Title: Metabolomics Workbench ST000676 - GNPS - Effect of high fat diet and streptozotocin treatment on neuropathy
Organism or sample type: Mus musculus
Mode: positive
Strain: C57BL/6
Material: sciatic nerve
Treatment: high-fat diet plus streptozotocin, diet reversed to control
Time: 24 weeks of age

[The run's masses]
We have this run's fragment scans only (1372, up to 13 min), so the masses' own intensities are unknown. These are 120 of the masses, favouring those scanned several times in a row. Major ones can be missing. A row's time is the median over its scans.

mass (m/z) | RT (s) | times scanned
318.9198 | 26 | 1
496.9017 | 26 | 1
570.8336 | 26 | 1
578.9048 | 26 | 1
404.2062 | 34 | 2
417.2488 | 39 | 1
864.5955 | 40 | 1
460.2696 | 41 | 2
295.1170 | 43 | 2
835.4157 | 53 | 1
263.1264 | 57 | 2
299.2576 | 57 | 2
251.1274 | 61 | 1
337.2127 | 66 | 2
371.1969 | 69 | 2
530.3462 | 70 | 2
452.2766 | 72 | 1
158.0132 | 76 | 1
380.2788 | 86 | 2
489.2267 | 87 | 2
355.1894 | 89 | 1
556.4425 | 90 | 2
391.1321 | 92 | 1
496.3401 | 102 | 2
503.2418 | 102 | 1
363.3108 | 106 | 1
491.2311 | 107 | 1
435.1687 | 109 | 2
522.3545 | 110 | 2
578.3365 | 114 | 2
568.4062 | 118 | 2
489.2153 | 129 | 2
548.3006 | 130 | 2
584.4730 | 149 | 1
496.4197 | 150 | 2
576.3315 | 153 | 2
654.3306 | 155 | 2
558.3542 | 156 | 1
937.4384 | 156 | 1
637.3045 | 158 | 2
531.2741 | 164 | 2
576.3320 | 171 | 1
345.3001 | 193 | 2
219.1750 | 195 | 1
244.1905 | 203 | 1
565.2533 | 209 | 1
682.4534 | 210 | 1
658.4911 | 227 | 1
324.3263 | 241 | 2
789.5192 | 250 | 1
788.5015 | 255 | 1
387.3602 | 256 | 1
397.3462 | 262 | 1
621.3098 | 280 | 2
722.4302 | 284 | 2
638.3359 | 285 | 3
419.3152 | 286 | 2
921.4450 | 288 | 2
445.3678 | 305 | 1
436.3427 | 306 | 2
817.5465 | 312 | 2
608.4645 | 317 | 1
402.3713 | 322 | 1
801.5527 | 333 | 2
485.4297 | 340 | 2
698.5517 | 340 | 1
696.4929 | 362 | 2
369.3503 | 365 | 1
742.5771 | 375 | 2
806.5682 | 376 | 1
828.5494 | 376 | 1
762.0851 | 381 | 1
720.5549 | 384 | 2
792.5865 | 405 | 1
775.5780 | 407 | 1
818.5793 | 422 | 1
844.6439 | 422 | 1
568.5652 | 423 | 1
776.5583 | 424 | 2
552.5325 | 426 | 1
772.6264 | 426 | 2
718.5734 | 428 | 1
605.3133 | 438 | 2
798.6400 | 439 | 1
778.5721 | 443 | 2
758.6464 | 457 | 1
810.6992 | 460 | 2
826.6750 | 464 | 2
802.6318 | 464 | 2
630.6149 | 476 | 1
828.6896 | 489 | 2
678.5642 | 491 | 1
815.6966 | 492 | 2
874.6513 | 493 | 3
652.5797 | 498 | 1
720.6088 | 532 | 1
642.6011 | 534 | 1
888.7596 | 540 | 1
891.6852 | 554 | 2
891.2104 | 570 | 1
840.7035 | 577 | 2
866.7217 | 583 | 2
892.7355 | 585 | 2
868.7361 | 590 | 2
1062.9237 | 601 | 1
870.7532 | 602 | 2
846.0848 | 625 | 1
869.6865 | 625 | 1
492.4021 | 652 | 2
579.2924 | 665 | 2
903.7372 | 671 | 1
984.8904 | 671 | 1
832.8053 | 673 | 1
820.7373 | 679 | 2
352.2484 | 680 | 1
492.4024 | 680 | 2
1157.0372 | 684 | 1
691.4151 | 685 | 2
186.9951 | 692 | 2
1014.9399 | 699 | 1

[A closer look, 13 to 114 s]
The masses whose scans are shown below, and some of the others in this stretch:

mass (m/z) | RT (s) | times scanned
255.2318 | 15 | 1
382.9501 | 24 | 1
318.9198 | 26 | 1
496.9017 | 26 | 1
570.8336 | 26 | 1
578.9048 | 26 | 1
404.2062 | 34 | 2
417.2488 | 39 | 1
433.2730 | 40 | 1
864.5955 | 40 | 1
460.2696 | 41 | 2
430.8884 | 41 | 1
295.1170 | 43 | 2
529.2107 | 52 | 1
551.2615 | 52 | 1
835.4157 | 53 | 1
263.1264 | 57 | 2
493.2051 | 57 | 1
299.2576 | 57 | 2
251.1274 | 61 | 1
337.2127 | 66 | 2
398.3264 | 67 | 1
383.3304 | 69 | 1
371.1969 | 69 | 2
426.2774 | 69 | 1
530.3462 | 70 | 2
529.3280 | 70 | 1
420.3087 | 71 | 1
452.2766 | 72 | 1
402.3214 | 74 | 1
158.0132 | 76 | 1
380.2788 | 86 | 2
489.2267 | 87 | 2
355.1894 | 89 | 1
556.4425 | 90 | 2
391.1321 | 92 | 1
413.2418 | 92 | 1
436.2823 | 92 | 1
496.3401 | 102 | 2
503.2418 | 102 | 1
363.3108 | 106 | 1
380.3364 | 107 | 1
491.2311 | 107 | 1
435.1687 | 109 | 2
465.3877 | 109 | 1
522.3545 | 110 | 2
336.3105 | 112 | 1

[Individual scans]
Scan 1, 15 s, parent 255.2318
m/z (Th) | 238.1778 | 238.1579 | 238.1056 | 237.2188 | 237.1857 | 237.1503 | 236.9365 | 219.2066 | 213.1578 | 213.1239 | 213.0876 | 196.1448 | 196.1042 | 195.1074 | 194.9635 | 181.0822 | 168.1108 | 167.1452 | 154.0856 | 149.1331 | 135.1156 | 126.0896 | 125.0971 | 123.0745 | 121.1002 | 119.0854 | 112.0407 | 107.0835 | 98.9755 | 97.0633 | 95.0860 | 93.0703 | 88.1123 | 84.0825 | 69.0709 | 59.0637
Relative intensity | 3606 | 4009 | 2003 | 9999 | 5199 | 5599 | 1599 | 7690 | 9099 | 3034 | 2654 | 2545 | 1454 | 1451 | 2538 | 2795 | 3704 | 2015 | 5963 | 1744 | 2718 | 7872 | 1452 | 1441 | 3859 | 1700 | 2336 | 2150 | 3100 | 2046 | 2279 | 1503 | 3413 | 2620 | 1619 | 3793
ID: Low-mass fragments fit 125.0971 C8H13O+, 95.0860 C7H11+, 69.0709 C5H9+. No confident formula. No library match.

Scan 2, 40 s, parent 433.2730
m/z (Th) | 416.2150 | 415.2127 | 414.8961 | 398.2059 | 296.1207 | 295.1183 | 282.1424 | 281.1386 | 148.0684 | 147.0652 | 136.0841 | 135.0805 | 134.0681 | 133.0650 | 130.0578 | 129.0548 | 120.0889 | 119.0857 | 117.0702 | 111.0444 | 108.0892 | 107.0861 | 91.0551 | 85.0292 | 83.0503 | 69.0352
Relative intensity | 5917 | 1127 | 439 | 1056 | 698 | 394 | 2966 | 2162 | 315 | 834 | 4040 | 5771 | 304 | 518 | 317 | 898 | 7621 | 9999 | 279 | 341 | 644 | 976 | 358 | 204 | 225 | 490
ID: Low-mass fragments fit 119.0857 C9H11+, 107.0861 C8H11+. No confident formula. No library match.

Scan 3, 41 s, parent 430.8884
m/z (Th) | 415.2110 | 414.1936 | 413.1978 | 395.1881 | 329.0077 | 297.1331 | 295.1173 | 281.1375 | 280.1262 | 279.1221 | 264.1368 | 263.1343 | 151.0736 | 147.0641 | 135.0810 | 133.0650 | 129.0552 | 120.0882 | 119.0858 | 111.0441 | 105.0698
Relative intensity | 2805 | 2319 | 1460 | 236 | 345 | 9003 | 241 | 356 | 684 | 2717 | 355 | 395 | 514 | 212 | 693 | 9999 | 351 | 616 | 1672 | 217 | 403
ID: Low-mass fragments fit 135.0810 C9H11O+, 119.0858 C9H11+. No confident formula. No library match.

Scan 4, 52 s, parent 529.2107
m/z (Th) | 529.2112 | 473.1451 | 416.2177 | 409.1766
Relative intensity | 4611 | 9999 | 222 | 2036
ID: Formula candidates: C32H30N2NaO4+ 0.35. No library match.

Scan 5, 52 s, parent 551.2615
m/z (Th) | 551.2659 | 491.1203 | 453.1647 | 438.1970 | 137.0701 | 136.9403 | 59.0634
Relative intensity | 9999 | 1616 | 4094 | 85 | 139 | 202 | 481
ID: Best ion formula, uncertain: C24H45N2O8P2+. This ion alone may not settle the call. (p = 0.64).
Peaks: 551.2659 C24H45N2O8P2+ precursor; 453.1647 C18H33NO8P2+•

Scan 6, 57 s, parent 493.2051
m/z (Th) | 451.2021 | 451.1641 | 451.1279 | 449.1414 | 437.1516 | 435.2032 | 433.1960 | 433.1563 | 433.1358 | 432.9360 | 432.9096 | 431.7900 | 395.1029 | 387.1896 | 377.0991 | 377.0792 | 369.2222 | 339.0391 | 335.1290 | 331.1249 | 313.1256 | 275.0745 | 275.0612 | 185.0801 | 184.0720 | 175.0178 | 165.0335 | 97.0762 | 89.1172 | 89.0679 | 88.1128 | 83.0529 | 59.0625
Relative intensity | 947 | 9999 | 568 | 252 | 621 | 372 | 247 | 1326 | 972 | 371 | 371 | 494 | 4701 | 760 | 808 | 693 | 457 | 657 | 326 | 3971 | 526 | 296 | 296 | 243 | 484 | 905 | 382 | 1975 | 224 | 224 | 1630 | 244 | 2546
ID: Low-mass fragments fit 97.0762 C5H9N2+, 88.1128 C5H14N+. No confident formula. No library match.

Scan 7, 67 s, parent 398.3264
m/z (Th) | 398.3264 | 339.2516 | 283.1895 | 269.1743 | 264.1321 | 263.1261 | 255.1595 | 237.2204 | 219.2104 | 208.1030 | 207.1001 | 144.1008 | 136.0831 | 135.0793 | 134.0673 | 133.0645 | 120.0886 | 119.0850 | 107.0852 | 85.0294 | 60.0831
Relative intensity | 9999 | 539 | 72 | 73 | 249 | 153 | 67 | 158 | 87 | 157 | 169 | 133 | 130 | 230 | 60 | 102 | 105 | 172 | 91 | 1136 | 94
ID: [M+H]+ of CAR 16:1, C23H43NO4 (rule-based lipid annotation). The chain is known only by its carbons and double bonds.
Peaks: 398.3264 C23H44NO4+ precursor; 339.2516 C20H35O4+ (C3H9N lost); 283.1895 C16H27O4+; 269.1743 C15H25O4+; 255.1595 C14H23O4+; 237.2204 C16H29O+; 219.2104 C16H27+; 207.1001 C12H15O3+; 144.1008 C7H14NO2+; 135.0793 C9H11O+; 133.0645 C9H9O+; 119.0850 C9H11+; 107.0852 C8H11+; 85.0294 C4H5O2+

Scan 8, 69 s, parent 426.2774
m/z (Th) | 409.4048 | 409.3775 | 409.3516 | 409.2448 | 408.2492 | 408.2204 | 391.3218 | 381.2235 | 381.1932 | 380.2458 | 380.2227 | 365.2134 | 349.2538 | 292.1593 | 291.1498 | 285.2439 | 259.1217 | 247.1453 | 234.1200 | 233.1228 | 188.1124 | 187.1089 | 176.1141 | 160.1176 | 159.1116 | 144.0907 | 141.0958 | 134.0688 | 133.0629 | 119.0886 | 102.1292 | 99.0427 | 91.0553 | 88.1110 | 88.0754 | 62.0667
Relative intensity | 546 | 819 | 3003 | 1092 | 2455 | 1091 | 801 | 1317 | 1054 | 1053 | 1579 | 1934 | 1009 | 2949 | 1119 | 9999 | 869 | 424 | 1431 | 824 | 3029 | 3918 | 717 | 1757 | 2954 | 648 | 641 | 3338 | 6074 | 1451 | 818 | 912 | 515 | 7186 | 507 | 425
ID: Low-mass fragments fit 91.0553 C7H7+, 88.1110 C5H14N+, 88.0754 C4H10NO+. Formula candidates: C22H40N3O3S+ 0.09. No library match.

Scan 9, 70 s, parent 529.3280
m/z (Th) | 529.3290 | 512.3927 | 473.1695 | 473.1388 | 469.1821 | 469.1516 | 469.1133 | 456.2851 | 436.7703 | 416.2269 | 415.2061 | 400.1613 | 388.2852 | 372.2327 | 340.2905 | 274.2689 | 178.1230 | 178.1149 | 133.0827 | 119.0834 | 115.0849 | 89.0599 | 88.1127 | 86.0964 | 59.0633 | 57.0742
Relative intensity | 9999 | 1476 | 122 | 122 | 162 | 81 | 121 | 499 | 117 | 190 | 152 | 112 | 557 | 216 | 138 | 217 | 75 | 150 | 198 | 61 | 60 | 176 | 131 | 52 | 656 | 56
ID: Best ion formula, uncertain: C30H45N2O6+. This ion alone may not settle the call.

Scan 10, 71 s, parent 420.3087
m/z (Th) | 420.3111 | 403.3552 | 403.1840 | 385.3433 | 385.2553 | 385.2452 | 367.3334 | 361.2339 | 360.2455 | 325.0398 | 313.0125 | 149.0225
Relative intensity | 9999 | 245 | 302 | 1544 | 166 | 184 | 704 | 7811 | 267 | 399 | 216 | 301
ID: Appears at about the same time as scan 7, and the two masses fit one molecule, C23H43NO4, as [M+H]+ there and [M+Na]+ here. A weak lead: CAR 16:1, C23H43NO4, [M+Na]+. This ion alone may not settle the call. (p = 0.65).
Peaks: 420.3111 C23H43NNaO4+ precursor; 361.2339 C20H34NaO4+ (C3H9N lost)

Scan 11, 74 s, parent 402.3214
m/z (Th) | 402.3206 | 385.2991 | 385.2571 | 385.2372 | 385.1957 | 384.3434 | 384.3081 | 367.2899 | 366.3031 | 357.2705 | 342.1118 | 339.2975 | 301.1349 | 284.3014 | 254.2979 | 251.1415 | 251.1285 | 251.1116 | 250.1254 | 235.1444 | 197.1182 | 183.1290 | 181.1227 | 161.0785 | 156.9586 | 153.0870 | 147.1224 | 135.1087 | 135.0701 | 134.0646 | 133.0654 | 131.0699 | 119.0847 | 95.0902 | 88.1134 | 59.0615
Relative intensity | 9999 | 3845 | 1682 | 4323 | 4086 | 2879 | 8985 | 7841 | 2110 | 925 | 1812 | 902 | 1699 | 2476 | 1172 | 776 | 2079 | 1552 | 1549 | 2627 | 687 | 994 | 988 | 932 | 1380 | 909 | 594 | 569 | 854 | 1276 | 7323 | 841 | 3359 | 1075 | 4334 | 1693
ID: Best ion formula, uncertain: C22H44NO5+.

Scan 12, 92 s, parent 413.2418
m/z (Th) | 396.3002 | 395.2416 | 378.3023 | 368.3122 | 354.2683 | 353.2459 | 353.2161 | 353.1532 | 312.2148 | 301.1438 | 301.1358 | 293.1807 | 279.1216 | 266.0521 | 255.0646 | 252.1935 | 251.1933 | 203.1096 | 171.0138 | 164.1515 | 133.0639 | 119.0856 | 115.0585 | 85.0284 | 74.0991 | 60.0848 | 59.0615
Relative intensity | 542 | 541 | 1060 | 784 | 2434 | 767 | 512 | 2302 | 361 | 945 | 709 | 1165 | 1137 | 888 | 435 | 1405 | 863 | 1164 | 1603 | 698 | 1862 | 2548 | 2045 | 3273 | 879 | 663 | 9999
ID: Best ion formula, uncertain: C24H33N2O4+. (p = 0.56).
Peaks: 301.1438 C18H21O4+; 255.0646 C15H11O4+; 133.0639 C9H9O+; 119.0856 C9H11+; 85.0284 C4H5O2+; 59.0615 C2H7N2+

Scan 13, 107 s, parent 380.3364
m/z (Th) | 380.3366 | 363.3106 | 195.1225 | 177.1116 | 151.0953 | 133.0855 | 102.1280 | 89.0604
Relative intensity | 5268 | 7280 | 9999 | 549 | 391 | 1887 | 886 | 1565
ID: [M+NH4]+ of C20H42O5; probably 3,6,9,12-Tetraoxatetracosan-1-ol, CCCCCCCCCCCCOCCOCCOCCOCCO or a near isomer. (p = 0.79).
Peaks: 380.3366 C20H46NO5+ precursor; 363.3106 C20H43O5+ (NH3 lost); 195.1225 C8H19O5+

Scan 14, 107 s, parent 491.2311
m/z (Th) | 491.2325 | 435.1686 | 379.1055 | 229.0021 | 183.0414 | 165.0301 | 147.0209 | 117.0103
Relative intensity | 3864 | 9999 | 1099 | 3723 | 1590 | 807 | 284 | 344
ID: Best ion formula, uncertain: C23H41O7P2+. (p = 0.59).
Peaks: 491.2325 C23H41O7P2+ precursor; 435.1686 C19H33O7P2+ (C4H8 lost); 379.1055 C15H25O7P2+; 229.0021 C5H11O6P2+; 165.0301 C5H10O4P+

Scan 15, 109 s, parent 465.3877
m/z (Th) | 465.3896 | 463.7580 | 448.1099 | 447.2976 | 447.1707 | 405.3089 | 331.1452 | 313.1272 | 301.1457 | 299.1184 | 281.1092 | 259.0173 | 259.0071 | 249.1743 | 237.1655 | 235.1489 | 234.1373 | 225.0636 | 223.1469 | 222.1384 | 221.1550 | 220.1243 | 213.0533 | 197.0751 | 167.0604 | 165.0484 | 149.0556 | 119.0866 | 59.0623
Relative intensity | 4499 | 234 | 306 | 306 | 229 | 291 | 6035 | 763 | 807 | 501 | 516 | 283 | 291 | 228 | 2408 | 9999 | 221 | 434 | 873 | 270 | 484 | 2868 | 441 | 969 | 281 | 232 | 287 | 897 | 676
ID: Best ion formula, uncertain: C24H53N2O6+. This ion alone may not settle the call.

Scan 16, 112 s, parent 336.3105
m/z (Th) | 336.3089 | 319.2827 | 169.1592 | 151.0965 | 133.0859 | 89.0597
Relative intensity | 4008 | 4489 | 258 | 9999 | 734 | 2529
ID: [M+NH4]+ of C18H38O4; probably Triethylene Glycol Monododecyl Ether, CCCCCCCCCCCCOCCOCCOCCO or a near isomer. (p = 0.80). Class: Organooxygen compounds.
Peaks: 336.3089 C18H42NO4+ precursor; 319.2827 C18H39O4+ (NH3 lost); 151.0965 C6H15O4+

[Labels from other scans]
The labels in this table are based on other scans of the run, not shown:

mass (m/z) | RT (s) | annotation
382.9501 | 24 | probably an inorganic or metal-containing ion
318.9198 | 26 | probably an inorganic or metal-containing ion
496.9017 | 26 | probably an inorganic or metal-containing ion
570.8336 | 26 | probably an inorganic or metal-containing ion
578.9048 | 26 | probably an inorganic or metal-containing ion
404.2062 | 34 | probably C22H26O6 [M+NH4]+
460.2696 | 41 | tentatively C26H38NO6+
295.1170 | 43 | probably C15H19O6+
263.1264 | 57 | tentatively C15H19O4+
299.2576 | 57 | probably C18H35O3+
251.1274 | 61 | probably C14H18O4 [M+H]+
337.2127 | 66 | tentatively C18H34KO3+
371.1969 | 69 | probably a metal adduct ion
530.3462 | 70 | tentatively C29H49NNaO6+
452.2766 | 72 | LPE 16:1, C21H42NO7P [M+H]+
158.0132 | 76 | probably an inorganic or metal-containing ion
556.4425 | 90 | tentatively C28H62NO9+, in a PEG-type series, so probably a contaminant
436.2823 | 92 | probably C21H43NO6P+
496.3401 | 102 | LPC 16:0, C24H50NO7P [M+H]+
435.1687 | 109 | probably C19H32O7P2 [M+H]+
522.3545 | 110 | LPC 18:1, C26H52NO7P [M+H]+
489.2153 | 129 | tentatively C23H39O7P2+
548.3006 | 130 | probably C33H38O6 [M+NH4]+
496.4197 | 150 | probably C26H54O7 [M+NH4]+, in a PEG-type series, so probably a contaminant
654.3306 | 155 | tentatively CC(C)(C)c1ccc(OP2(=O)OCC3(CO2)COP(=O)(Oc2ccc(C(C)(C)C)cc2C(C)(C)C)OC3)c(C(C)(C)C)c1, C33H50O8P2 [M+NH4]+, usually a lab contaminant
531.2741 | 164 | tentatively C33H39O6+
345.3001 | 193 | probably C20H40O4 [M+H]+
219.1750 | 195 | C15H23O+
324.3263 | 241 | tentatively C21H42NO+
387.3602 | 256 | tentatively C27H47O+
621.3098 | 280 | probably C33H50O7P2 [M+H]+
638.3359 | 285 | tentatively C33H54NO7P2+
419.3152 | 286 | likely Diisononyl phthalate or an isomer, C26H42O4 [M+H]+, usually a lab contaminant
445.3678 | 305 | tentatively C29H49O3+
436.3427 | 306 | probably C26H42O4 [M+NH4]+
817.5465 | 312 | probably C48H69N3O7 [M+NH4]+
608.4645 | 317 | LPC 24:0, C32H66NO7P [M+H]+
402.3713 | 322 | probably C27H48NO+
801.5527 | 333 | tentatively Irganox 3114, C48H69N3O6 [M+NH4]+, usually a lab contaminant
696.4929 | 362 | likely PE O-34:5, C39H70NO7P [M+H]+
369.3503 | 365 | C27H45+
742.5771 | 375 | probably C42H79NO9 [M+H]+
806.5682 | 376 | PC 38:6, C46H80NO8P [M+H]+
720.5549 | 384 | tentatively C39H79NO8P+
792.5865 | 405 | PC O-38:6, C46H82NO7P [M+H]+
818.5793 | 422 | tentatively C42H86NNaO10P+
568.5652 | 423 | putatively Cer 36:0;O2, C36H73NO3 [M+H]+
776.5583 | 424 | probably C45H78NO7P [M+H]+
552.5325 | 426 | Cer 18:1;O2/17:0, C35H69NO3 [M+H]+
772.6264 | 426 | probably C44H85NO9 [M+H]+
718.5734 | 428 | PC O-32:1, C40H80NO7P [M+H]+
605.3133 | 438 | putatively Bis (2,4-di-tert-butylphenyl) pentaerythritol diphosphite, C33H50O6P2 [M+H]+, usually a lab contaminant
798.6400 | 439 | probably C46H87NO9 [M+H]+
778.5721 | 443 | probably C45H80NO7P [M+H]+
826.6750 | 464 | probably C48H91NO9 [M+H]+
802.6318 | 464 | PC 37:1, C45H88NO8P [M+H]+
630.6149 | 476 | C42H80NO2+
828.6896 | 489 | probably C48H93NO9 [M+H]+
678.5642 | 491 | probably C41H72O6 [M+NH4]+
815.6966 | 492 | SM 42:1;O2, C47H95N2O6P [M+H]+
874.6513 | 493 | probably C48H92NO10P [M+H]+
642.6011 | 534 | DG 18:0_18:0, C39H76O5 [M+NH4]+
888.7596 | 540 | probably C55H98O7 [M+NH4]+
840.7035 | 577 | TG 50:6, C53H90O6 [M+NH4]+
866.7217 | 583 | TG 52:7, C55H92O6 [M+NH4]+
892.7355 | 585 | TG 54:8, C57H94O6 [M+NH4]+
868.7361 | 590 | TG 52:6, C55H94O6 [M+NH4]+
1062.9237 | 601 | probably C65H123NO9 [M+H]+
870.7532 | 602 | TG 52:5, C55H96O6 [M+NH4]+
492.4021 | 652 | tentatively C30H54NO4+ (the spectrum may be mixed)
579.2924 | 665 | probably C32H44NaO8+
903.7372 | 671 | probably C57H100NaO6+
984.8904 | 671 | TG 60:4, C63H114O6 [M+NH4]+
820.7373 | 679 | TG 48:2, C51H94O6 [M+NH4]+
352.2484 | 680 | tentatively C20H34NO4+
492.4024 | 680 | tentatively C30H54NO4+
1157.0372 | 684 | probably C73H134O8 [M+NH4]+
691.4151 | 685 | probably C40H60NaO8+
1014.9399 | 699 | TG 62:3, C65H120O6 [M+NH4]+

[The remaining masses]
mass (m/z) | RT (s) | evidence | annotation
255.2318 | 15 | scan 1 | unassigned
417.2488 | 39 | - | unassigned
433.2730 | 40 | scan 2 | unassigned
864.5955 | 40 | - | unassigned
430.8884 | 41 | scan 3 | unassigned
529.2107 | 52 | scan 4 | unassigned
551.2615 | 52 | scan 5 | tentatively C24H45N2O8P2+
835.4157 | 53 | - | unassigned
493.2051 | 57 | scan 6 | unassigned
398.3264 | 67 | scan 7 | CAR 16:1, C23H43NO4 [M+H]+
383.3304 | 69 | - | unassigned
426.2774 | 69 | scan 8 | unassigned
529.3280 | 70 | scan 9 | tentatively C30H45N2O6+
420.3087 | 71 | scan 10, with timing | probably [M+Na]+ of the molecule that gives 398.3264 (CAR 16:1)
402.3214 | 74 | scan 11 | tentatively C22H44NO5+
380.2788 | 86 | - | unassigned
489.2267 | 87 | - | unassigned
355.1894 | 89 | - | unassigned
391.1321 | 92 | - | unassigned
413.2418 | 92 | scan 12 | tentatively C24H33N2O4+
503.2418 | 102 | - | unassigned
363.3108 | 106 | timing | probably [M+H]+ of the molecule that gives 380.3364 (likely 3,6,9,12-Tetraoxatetracosan-1-ol or an isomer), usually a lab contaminant
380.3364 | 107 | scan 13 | likely 3,6,9,12-Tetraoxatetracosan-1-ol or an isomer, C20H42O5 [M+NH4]+, usually a lab contaminant
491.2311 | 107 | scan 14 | tentatively C23H41O7P2+
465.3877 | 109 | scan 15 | tentatively C24H53N2O6+
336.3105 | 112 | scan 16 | likely Triethylene Glycol Monododecyl Ether or an isomer, C18H38O4 [M+NH4]+, usually a lab contaminant
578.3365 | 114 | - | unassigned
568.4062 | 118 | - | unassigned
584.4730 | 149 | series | likely a PEG-type polymer or detergent, one of a series 44.026 Da apart in neutral mass
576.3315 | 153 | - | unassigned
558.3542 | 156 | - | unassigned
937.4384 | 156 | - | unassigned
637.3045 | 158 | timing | probably [M+H]+ of the molecule that gives 654.3306 (C33H50O8P2), usually a lab contaminant
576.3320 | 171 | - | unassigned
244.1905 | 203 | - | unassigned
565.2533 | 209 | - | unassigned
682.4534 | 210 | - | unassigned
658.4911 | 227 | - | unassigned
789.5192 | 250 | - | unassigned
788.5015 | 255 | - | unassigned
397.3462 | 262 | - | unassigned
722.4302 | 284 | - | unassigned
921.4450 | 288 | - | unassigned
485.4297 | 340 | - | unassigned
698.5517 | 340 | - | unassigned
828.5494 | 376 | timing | probably [M+Na]+ of the molecule that gives 806.5682 (PC 38:6)
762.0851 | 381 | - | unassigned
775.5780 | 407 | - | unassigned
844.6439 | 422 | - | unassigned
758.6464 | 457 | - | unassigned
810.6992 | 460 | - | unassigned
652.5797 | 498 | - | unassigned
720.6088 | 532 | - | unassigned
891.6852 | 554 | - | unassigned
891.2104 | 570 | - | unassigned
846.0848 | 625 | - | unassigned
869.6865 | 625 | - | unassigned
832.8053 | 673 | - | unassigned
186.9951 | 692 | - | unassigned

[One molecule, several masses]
- At 67 s, 2 masses probably come from one molecule, CAR 16:1 (C23H43NO4): 398.3264 [M+H]+ and 420.3087 [M+Na]+.
- At 107 s, 2 masses probably come from one molecule, likely 3,6,9,12-Tetraoxatetracosan-1-ol or an isomer (C20H42O5), usually a lab contaminant: 380.3364 [M+NH4]+ and 363.3108 [M+H]+.
- At 155 s, 2 masses probably come from one molecule, tentatively CC(C)(C)c1ccc(OP2(=O)OCC3(CO2)COP(=O)(Oc2ccc(C(C)(C)C)cc2C(C)(C)C)OC3)c(C(C)(C)C)c1 (C33H50O8P2), usually a lab contaminant: 654.3306 [M+NH4]+ and 637.3045 [M+H]+.
- At 376 s, 2 masses probably come from one molecule, PC 38:6 (C46H80NO8P): 806.5682 [M+H]+ and 828.5494 [M+Na]+.